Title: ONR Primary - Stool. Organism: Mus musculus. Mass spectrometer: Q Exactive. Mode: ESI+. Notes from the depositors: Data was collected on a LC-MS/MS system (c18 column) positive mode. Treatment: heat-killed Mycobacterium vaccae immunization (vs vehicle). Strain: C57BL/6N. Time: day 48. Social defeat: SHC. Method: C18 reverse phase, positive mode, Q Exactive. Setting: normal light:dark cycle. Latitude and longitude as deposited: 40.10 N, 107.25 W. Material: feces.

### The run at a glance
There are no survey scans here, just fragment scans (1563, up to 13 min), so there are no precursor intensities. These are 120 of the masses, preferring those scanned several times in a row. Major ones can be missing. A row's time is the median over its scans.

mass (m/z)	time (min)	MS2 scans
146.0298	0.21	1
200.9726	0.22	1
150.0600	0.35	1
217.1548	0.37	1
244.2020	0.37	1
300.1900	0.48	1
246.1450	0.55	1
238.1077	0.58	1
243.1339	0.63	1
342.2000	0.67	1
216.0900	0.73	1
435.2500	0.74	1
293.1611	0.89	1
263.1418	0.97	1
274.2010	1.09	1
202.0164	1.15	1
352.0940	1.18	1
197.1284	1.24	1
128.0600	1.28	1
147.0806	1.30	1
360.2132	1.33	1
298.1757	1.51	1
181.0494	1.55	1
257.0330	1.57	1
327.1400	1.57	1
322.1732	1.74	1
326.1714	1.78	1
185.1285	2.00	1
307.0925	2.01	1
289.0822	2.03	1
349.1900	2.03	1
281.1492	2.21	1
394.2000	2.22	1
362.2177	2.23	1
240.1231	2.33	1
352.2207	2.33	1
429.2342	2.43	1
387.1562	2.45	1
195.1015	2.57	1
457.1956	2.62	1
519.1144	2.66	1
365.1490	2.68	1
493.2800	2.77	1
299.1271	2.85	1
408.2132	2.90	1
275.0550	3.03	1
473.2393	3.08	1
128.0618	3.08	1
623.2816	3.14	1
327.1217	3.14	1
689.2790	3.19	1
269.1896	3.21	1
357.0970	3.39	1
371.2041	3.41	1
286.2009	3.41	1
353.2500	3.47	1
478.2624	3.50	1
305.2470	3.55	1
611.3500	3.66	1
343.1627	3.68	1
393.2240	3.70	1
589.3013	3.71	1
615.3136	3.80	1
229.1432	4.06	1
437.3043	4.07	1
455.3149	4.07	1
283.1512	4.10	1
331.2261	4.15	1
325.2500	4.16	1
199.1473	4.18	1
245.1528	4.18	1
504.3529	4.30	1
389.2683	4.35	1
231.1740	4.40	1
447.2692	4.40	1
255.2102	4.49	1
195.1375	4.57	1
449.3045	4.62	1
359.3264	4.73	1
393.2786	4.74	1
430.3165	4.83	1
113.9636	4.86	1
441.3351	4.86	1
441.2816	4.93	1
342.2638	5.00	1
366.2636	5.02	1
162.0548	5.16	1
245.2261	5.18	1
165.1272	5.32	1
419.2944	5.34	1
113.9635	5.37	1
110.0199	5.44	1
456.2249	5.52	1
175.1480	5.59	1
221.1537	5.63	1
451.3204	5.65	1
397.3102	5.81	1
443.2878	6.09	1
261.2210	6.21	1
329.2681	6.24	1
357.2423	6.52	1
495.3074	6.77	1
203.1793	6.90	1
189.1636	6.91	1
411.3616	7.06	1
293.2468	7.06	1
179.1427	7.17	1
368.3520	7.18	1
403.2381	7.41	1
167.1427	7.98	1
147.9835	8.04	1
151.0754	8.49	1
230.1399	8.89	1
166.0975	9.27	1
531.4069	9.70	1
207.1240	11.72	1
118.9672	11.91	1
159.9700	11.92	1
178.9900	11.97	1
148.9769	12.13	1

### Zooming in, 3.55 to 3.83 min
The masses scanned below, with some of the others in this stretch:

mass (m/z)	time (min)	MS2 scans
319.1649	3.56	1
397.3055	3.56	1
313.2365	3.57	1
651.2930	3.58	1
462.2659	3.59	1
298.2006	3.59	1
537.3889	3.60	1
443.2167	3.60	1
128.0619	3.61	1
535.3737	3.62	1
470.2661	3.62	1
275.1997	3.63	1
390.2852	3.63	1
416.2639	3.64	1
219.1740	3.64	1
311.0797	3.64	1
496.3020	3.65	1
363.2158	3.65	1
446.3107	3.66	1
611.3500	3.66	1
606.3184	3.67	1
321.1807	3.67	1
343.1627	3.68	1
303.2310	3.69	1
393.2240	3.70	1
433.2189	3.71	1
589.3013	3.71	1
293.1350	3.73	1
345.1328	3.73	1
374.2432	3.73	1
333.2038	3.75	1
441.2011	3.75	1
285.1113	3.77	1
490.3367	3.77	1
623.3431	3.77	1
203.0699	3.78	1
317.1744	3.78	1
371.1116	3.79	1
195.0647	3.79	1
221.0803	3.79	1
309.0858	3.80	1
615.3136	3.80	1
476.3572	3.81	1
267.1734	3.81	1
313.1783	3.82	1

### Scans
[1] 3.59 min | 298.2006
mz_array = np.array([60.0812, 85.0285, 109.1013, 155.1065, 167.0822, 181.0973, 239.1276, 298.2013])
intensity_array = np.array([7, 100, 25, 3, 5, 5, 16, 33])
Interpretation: Level 3: CAR 9:2 | C16H27NO4 | [M+H]+.
Peak assignments:
298.2013: C16H28NO4+ precursor
239.1276: C13H19O4+ (C3H9N lost)
109.1013: C8H13+ (C8H15NO4 lost)
85.0285: C4H5O2+
60.0812: C3H10N+

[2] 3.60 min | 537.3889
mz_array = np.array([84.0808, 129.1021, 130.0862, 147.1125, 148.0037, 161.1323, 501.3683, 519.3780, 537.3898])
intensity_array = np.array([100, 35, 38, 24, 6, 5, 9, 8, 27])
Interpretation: Ion C30H53N2O6+, likely [M+H]+ of C30H52N2O6; structure open.
Peak assignments:
537.3898: C30H53N2O6+ precursor
519.3780: C30H51N2O5+ (H2O lost)
501.3683: C30H49N2O4+ (2 H2O lost)
161.1323: C12H17+
147.1125: C6H15N2O2+
130.0862: C6H12NO2+
129.1021: C6H13N2O+
84.0808: C5H10N+
Chance of each structure for C30H52N2O6 [M+H]+:
Lys-bMCA, CC(CCC(=O)NC(CCCCN)C(=O)O)C1CCC2C3C(O)C(O)C4CC(O)CCC4(C)C3CCC12C (in silico) (0.07)
Lys-CA, CC(CCC(=O)NC(CCCCN)C(=O)O)C1CCC2C3C(O)CC4CC(O)CCC4(C)C3CC(O)C12C (0.05)
none of these (0.88)

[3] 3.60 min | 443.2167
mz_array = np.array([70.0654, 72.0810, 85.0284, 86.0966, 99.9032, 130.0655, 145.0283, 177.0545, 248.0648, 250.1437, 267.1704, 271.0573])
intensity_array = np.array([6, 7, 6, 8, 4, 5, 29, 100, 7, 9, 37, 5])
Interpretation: The ion is C24H31N2O6+. Likely class: Cinnamic acids and derivatives.
Peak assignments:
267.1704: C14H23N2O3+ (C10H8O3 lost)
250.1437: C14H20NO3+ (C10H11NO3 lost)
177.0545: C10H9O3+
145.0283: C9H5O2+
130.0655: C9H8N+
86.0966: C5H12N+
85.0284: C4H5O2+
72.0810: C4H10N+
70.0654: C4H8N+

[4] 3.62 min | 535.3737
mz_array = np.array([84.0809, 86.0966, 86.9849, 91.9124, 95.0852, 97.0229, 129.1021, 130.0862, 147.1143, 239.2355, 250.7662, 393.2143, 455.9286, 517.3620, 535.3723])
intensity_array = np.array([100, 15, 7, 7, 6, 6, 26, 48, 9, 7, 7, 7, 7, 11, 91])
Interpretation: The ion is C30H51N2O6+.
Peak assignments:
535.3723: C30H51N2O6+ precursor
517.3620: C30H49N2O5+ (H2O lost)
130.0862: C6H12NO2+
129.1021: C6H13N2O+
95.0852: C7H11+
86.0966: C5H12N+
84.0809: C5H10N+

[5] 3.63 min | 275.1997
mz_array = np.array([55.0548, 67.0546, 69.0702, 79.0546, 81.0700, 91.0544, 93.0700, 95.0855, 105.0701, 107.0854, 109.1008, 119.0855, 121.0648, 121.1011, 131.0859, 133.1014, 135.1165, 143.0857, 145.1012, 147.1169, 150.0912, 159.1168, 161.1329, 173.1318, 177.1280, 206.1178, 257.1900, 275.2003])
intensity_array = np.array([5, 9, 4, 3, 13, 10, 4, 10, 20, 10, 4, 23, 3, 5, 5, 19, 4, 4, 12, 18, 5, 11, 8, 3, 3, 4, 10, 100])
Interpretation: The ion is C18H27O2+.
Peak assignments:
275.2003: C18H27O2+ precursor
257.1900: C18H25O+ (H2O lost)
177.1280: C12H17O+ (C6H10O lost)
173.1318: C13H17+ (C5H10O2 lost)
161.1329: C12H17+ (C6H10O2 lost)
159.1168: C12H15+ (C6H12O2 lost)
147.1169: C11H15+ (C7H12O2 lost)
145.1012: C11H13+ (C7H14O2 lost)
143.0857: C11H11+ (C7H16O2 lost)
135.1165: C10H15+ (C8H12O2 lost)
133.1014: C10H13+ (C8H14O2 lost)
131.0859: C10H11+ (C8H16O2 lost)
121.1011: C9H13+ (C9H14O2 lost)
121.0648: C8H9O+ (C10H18O lost)
119.0855: C9H11+ (C9H16O2 lost)
109.1008: C8H13+ (C10H14O2 lost)
107.0854: C8H11+ (C10H16O2 lost)
105.0701: C8H9+ (C10H18O2 lost)
95.0855: C7H11+ (C11H16O2 lost)
93.0700: C7H9+ (C11H18O2 lost)
91.0544: C7H7+ (C11H20O2 lost)
81.0700: C6H9+ (C12H18O2 lost)
79.0546: C6H7+ (C12H20O2 lost)
69.0702: C5H9+
67.0546: C5H7+
55.0548: C4H7+

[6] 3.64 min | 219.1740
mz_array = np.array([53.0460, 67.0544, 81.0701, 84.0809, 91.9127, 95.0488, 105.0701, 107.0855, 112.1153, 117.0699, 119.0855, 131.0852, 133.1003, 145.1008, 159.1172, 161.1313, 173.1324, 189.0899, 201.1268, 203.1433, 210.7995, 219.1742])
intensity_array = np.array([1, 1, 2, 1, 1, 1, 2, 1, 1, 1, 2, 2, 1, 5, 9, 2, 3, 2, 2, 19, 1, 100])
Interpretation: The ion is C15H23O+.
Peak assignments:
219.1742: C15H23O+ precursor
203.1433: C14H19O+ (CH4 lost)
173.1324: C13H17+ (C2H6O lost)
159.1172: C12H15+ (C3H8O lost)
145.1008: C11H13+ (C4H10O lost)
133.1003: C10H13+ (C5H10O lost)
131.0852: C10H11+ (C5H12O lost)
119.0855: C9H11+ (C6H12O lost)
117.0699: C9H9+ (C6H14O lost)
107.0855: C8H11+ (C7H12O lost)
105.0701: C8H9+ (C7H14O lost)
95.0488: C6H7O+ (C9H16 lost)
81.0701: C6H9+ (C9H14O lost)
67.0544: C5H7+ (C10H16O lost)

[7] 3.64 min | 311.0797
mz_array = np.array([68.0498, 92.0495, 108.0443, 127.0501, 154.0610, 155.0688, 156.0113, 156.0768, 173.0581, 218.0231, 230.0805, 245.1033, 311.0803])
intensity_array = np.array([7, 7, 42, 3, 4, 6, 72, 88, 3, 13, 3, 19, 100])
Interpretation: [M+H]+, C12H14N4O4S, COc1cc(NS(=O)(=O)c2ccc(N)cc2)nc(OC)n1, Sulfadimethoxine [level 2] The spectrum does not separate it from Sulfadoxine (COc1ncnc(NS(=O)(=O)c2ccc(N)cc2)c1OC).
Peak assignments:
311.0803: C12H15N4O4S+ precursor
245.1033: C12H13N4O2+ (H2O2S lost)
218.0231: C6H8N3O4S+ (C6H7N lost)
156.0768: C6H10N3O2+ (C6H5NO2S lost)
156.0113: C6H6NO2S+ (C6H9N3O2 lost)
154.0610: C6H8N3O2+ (C6H7NO2S lost)
127.0501: C5H7N2O2+ (C7H8N2O2S lost)
108.0443: C6H6NO+
92.0495: C6H6N+

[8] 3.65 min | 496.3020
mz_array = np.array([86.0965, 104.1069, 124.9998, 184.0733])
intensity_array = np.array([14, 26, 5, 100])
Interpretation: [M+H]+ of PC 15:0, C23H46NO8P.
Peak assignments:
184.0733: C5H15NO4P+
124.9998: C2H6O4P+
104.1069: C5H14NO+
86.0965: C5H12N+

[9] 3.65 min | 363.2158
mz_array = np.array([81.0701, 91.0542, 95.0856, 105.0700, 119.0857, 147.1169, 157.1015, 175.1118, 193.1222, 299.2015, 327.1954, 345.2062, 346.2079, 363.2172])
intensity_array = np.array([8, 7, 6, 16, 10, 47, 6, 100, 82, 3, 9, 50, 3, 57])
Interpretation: The ion is C21H31O5+.
Peak assignments:
363.2172: C21H31O5+ precursor
345.2062: C21H29O4+ (H2O lost)
327.1954: C21H27O3+ (2 H2O lost)
193.1222: C12H17O2+ (C9H14O3 lost)
175.1118: C12H15O+ (C9H16O4 lost)
157.1015: C12H13+
147.1169: C11H15+
119.0857: C9H11+
105.0700: C8H9+
95.0856: C7H11+
91.0542: C7H7+
81.0701: C6H9+

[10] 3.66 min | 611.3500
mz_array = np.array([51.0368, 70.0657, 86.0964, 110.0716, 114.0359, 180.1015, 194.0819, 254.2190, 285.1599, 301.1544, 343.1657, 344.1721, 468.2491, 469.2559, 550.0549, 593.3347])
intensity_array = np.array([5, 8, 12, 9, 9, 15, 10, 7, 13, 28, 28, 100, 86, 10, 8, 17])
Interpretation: Low-mass fragments fit 86.0964 C5H12N+, 70.0657 C4H8N+.

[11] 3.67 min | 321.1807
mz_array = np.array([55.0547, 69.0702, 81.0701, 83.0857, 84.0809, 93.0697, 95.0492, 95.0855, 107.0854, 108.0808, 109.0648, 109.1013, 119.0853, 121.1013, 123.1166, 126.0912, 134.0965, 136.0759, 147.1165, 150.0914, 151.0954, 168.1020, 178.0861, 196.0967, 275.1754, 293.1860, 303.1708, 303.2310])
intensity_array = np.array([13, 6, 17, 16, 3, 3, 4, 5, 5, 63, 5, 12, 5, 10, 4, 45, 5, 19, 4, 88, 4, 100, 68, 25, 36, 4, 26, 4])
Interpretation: Ion C17H25N2O4+, likely [M+H]+ of C17H24N2O4; structure open.
Peak assignments:
303.1708: C17H23N2O3+ (H2O lost)
275.1754: C16H23N2O2+ (CH2O2 lost)
196.0967: C10H14NO3+ (C7H11NO lost)
178.0861: C10H12NO2+ (C7H13NO2 lost)
168.1020: C9H14NO2+ (C8H11NO2 lost)
150.0914: C9H12NO+ (C8H13NO3 lost)
136.0759: C8H10NO+ (C9H15NO3 lost)
134.0965: C9H12N+ (C8H13NO4 lost)
126.0912: C7H12NO+ (C10H13NO3 lost)
121.1013: C9H13+
119.0853: C9H11+
109.1013: C8H13+
109.0648: C7H9O+
108.0808: C7H10N+
107.0854: C8H11+
95.0855: C7H11+
83.0857: C6H11+
81.0701: C6H9+
69.0702: C5H9+
55.0547: C4H7+

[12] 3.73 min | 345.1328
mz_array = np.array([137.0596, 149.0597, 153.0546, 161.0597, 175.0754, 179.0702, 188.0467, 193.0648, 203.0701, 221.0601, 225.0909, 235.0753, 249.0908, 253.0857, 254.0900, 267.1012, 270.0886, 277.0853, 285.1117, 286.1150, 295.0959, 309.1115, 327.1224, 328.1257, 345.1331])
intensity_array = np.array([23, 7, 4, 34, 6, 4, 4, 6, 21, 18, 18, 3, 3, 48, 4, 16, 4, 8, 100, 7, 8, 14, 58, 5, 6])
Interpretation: Ion C19H21O6+, likely [M+H]+ of C19H20O6; structure open.
Peak assignments:
345.1331: C19H21O6+ precursor
327.1224: C19H19O5+ (H2O lost)
309.1115: C19H17O4+ (2 H2O lost)
295.0959: C18H15O4+
285.1117: C17H17O4+ (C2H4O2 lost)
277.0853: C18H13O3+
267.1012: C17H15O3+ (C2H6O3 lost)
253.0857: C16H13O3+ (C3H8O3 lost)
225.0909: C15H13O2+ (C4H8O4 lost)
203.0701: C12H11O3+ (C7H10O3 lost)
193.0648: C14H9O+ (C5H12O5 lost)
175.0754: C11H11O2+ (C8H10O4 lost)
161.0597: C10H9O2+ (C9H12O4 lost)
153.0546: C8H9O3+ (C11H12O3 lost)
149.0597: C9H9O2+ (C10H12O4 lost)
137.0596: C8H9O2+

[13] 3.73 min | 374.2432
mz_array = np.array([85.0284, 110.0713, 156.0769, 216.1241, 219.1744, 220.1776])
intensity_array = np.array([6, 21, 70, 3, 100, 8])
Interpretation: Ion C21H32N3O3+, likely [M+H]+ of C21H31N3O3; structure open.
Peak assignments:
219.1744: C15H23O+ (C6H9N3O2 lost)
156.0769: C6H10N3O2+
110.0713: C5H8N3+
85.0284: C4H5O2+
Chance of each structure for C21H31N3O3 [M+H]+:
CC(C)(C)c1cc(CNC(Cc2cnc[nH]2)C(=O)O)cc(C(C)(C)C)c1O (in silico) (0.20)
none of these (0.80)

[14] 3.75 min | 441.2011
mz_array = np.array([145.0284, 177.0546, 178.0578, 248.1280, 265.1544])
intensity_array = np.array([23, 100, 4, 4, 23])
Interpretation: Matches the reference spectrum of Diferuloyl putrescine. Formula C24H28N2O6, ion [M+H]+, structure O=C(C=Cc1ccc(O)c(OC)c1)NCCCCNC(=O)C=Cc1ccc(O)c(OC)c1. No standard was run, so an isomer is possible.
Peak assignments:
265.1544: C14H21N2O3+ (C10H8O3 lost)
248.1280: C14H18NO3+ (C10H11NO3 lost)
177.0546: C10H9O3+ feruloyl acylium
145.0284: C9H5O2+

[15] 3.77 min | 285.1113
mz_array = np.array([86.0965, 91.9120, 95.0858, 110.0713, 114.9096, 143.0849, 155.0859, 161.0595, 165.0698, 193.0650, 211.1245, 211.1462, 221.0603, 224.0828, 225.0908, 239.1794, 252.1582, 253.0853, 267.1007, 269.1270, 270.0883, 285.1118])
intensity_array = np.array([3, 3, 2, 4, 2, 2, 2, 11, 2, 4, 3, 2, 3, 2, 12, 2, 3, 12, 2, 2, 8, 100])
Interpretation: Formula only (level 4): ion C17H17O4+; adduct uncertain.
Peak assignments:
285.1118: C17H17O4+ precursor
270.0883: C16H14O4+•
267.1007: C17H15O3+ (H2O lost)
253.0853: C16H13O3+ (CH4O lost)
225.0908: C15H13O2+ (C2H4O2 lost)
224.0828: C15H12O2+•
221.0603: C15H9O2+
193.0650: C14H9O+ (C3H8O3 lost)
165.0698: C13H9+ (C4H8O4 lost)
161.0595: C10H9O2+ (C7H8O2 lost)
155.0859: C12H11+ (C5H6O4 lost)
143.0849: C11H11+ (C6H6O4 lost)
95.0858: C7H11+ (C10H6O4 lost)

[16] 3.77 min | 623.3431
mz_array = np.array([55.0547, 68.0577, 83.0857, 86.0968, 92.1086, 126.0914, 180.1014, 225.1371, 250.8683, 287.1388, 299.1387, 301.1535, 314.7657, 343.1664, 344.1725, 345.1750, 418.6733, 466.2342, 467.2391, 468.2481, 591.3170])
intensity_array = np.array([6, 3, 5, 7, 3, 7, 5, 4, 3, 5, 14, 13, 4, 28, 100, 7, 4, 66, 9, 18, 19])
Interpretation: Losses from the precursor: CH4O to 591.3170. Low-mass fragments fit 126.0914 C7H12NO+, 86.0968 C5H12N+, 83.0857 C6H11+, 55.0547 C4H7+.

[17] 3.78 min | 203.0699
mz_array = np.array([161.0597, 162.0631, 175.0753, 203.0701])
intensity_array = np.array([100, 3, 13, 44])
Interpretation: The ion is C12H11O3+.
Peak assignments:
203.0701: C12H11O3+ precursor
175.0753: C11H11O2+ (CO lost)
161.0597: C10H9O2+ (C2H2O lost)

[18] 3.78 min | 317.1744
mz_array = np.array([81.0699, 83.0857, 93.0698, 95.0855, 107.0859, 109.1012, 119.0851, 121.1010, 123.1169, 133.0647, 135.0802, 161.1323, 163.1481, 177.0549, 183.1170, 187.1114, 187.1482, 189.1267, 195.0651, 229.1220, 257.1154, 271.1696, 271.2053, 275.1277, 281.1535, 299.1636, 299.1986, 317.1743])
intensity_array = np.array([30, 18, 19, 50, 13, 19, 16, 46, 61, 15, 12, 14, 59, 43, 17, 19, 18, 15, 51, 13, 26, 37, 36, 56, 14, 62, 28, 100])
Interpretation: The ion is C19H25O4+.
Peak assignments:
317.1743: C19H25O4+ precursor
299.1636: C19H23O3+ (H2O lost)
281.1535: C19H21O2+ (2 H2O lost)
275.1277: C16H19O4+ (C3H6 lost)
271.1696: C18H23O2+ (CH2O2 lost)
229.1220: C15H17O2+ (C4H8O2 lost)
195.0651: C10H11O4+ (C9H14 lost)
189.1267: C13H17O+ (C6H8O3 lost)
187.1482: C14H19+ (C5H6O4 lost)
187.1114: C13H15O+ (C6H10O3 lost)
183.1170: C14H15+ (C5H10O4 lost)
177.0549: C10H9O3+ (C9H16O lost)
163.1481: C12H19+ (C7H6O4 lost)
161.1323: C12H17+ (C7H8O4 lost)
135.0802: C9H11O+ (C10H14O3 lost)
133.0647: C9H9O+ (C10H16O3 lost)
123.1169: C9H15+ (C10H10O4 lost)
121.1010: C9H13+ (C10H12O4 lost)
119.0851: C9H11+ (C10H14O4 lost)
109.1012: C8H13+
107.0859: C8H11+
95.0855: C7H11+
93.0698: C7H9+
83.0857: C6H11+
81.0699: C6H9+

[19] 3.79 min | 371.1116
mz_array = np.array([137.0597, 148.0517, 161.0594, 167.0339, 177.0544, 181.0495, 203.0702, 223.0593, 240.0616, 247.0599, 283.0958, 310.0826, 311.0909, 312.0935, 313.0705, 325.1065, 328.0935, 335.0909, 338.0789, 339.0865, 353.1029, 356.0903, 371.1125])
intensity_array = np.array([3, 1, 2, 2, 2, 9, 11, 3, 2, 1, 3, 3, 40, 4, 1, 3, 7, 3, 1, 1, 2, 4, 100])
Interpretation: The ion is C20H19O7+.
Peak assignments:
371.1125: C20H19O7+ precursor
353.1029: C20H17O6+ (H2O lost)
335.0909: C20H15O5+ (2 H2O lost)
328.0935: C18H16O6+•
325.1065: C19H17O5+ (CH2O2 lost)
311.0909: C18H15O5+ (C2H4O2 lost)
283.0958: C17H15O4+ (C3H4O3 lost)
223.0593: C11H11O5+ (C9H8O2 lost)
203.0702: C12H11O3+ (C8H8O4 lost)
181.0495: C9H9O4+ (C11H10O3 lost)
177.0544: C10H9O3+ (C10H10O4 lost)
167.0339: C8H7O4+
161.0594: C10H9O2+
137.0597: C8H9O2+

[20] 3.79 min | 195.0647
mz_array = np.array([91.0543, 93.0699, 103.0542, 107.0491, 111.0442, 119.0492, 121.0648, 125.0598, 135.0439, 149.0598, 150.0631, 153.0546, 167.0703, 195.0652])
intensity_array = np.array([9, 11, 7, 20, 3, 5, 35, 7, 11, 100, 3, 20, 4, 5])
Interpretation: The ion is C10H11O4+.
Peak assignments:
195.0652: C10H11O4+ precursor
153.0546: C8H9O3+ (C2H2O lost)
149.0598: C9H9O2+ (CH2O2 lost)
135.0439: C8H7O2+ (C2H4O2 lost)
125.0598: C7H9O2+ (C3H2O2 lost)
121.0648: C8H9O+ (C2H2O3 lost)
119.0492: C8H7O+ (C2H4O3 lost)
107.0491: C7H7O+ (C3H4O3 lost)
103.0542: C8H7+ (C2H4O4 lost)
93.0699: C7H9+ (C3H2O4 lost)
91.0543: C7H7+ (C3H4O4 lost)

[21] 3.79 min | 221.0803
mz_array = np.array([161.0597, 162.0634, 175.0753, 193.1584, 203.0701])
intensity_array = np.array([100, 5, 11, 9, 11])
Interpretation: Ion C12H13O4+, likely [M+H]+ of C12H12O4; structure open.
Peak assignments:
203.0701: C12H11O3+ (H2O lost)
175.0753: C11H11O2+ (CH2O2 lost)
161.0597: C10H9O2+ (C2H4O2 lost)
Chance of each structure for C12H12O4 [M+H]+:
2-(6-methoxy-3-oxo-1,2-dihydroinden-1-yl)acetic acid, COc1ccc2c(c1)C(CC(=O)O)CC2=O (0.07)
3-acetyl-6-methoxy-3,4-dihydroisochromen-1-one, COc1ccc2c(c1)CC(C(C)=O)OC2=O (0.04)
none of these (0.89)

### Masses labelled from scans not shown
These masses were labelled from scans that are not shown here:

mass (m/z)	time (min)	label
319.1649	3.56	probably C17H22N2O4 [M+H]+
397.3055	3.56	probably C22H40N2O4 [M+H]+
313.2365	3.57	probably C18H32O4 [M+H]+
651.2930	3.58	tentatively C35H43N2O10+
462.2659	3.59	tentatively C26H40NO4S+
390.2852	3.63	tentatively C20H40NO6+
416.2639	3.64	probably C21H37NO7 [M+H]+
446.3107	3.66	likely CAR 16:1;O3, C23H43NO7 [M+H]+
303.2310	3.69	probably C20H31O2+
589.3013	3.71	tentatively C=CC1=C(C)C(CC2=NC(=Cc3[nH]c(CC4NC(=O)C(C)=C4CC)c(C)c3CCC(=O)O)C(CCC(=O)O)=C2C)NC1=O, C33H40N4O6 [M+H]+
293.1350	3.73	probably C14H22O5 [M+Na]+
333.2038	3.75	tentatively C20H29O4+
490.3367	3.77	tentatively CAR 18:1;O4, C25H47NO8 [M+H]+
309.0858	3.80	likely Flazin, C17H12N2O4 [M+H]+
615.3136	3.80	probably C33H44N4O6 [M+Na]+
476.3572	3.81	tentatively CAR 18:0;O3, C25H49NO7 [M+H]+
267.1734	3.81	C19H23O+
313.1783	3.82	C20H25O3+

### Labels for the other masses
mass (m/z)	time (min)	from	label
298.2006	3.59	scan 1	CAR 9:2, C16H27NO4 [M+H]+
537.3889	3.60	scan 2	probably C30H52N2O6 [M+H]+
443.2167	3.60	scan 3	C24H31N2O6+
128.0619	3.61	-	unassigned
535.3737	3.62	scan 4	C30H51N2O6+
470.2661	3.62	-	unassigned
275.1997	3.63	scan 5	C18H27O2+
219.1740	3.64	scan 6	C15H23O+
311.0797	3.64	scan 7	putatively Sulfadimethoxine or an isomer, C12H14N4O4S [M+H]+, often an added standard
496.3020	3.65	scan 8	PC 15:0, C23H46NO8P [M+H]+
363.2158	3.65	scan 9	C21H31O5+
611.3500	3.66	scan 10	unassigned
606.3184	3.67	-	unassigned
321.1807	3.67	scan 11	probably C17H24N2O4 [M+H]+
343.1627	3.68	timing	probably [M+Na]+ of the molecule that gives 321.1807 (C17H24N2O4)
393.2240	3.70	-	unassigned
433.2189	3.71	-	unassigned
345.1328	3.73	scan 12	probably C19H20O6 [M+H]+
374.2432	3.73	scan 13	probably C21H31N3O3 [M+H]+
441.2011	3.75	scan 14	putatively Diferuloyl putrescine, C24H28N2O6 [M+H]+
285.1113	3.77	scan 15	C17H17O4+
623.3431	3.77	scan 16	unassigned
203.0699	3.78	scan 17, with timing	probably [M+H-H2O]+ of the molecule that gives 221.0803 (C12H12O4)
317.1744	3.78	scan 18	C19H25O4+
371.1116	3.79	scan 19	C20H19O7+
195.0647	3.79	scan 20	C10H11O4+
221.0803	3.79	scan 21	probably C12H12O4 [M+H]+

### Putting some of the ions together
- At 3.67 min, 2 masses probably come from one molecule, C17H24N2O4: 321.1807 [M+H]+ and 343.1627 [M+Na]+.
- At 3.79 min, 2 masses probably come from one molecule, C12H12O4: 221.0803 [M+H]+ and 203.0699 [M+H-H2O]+.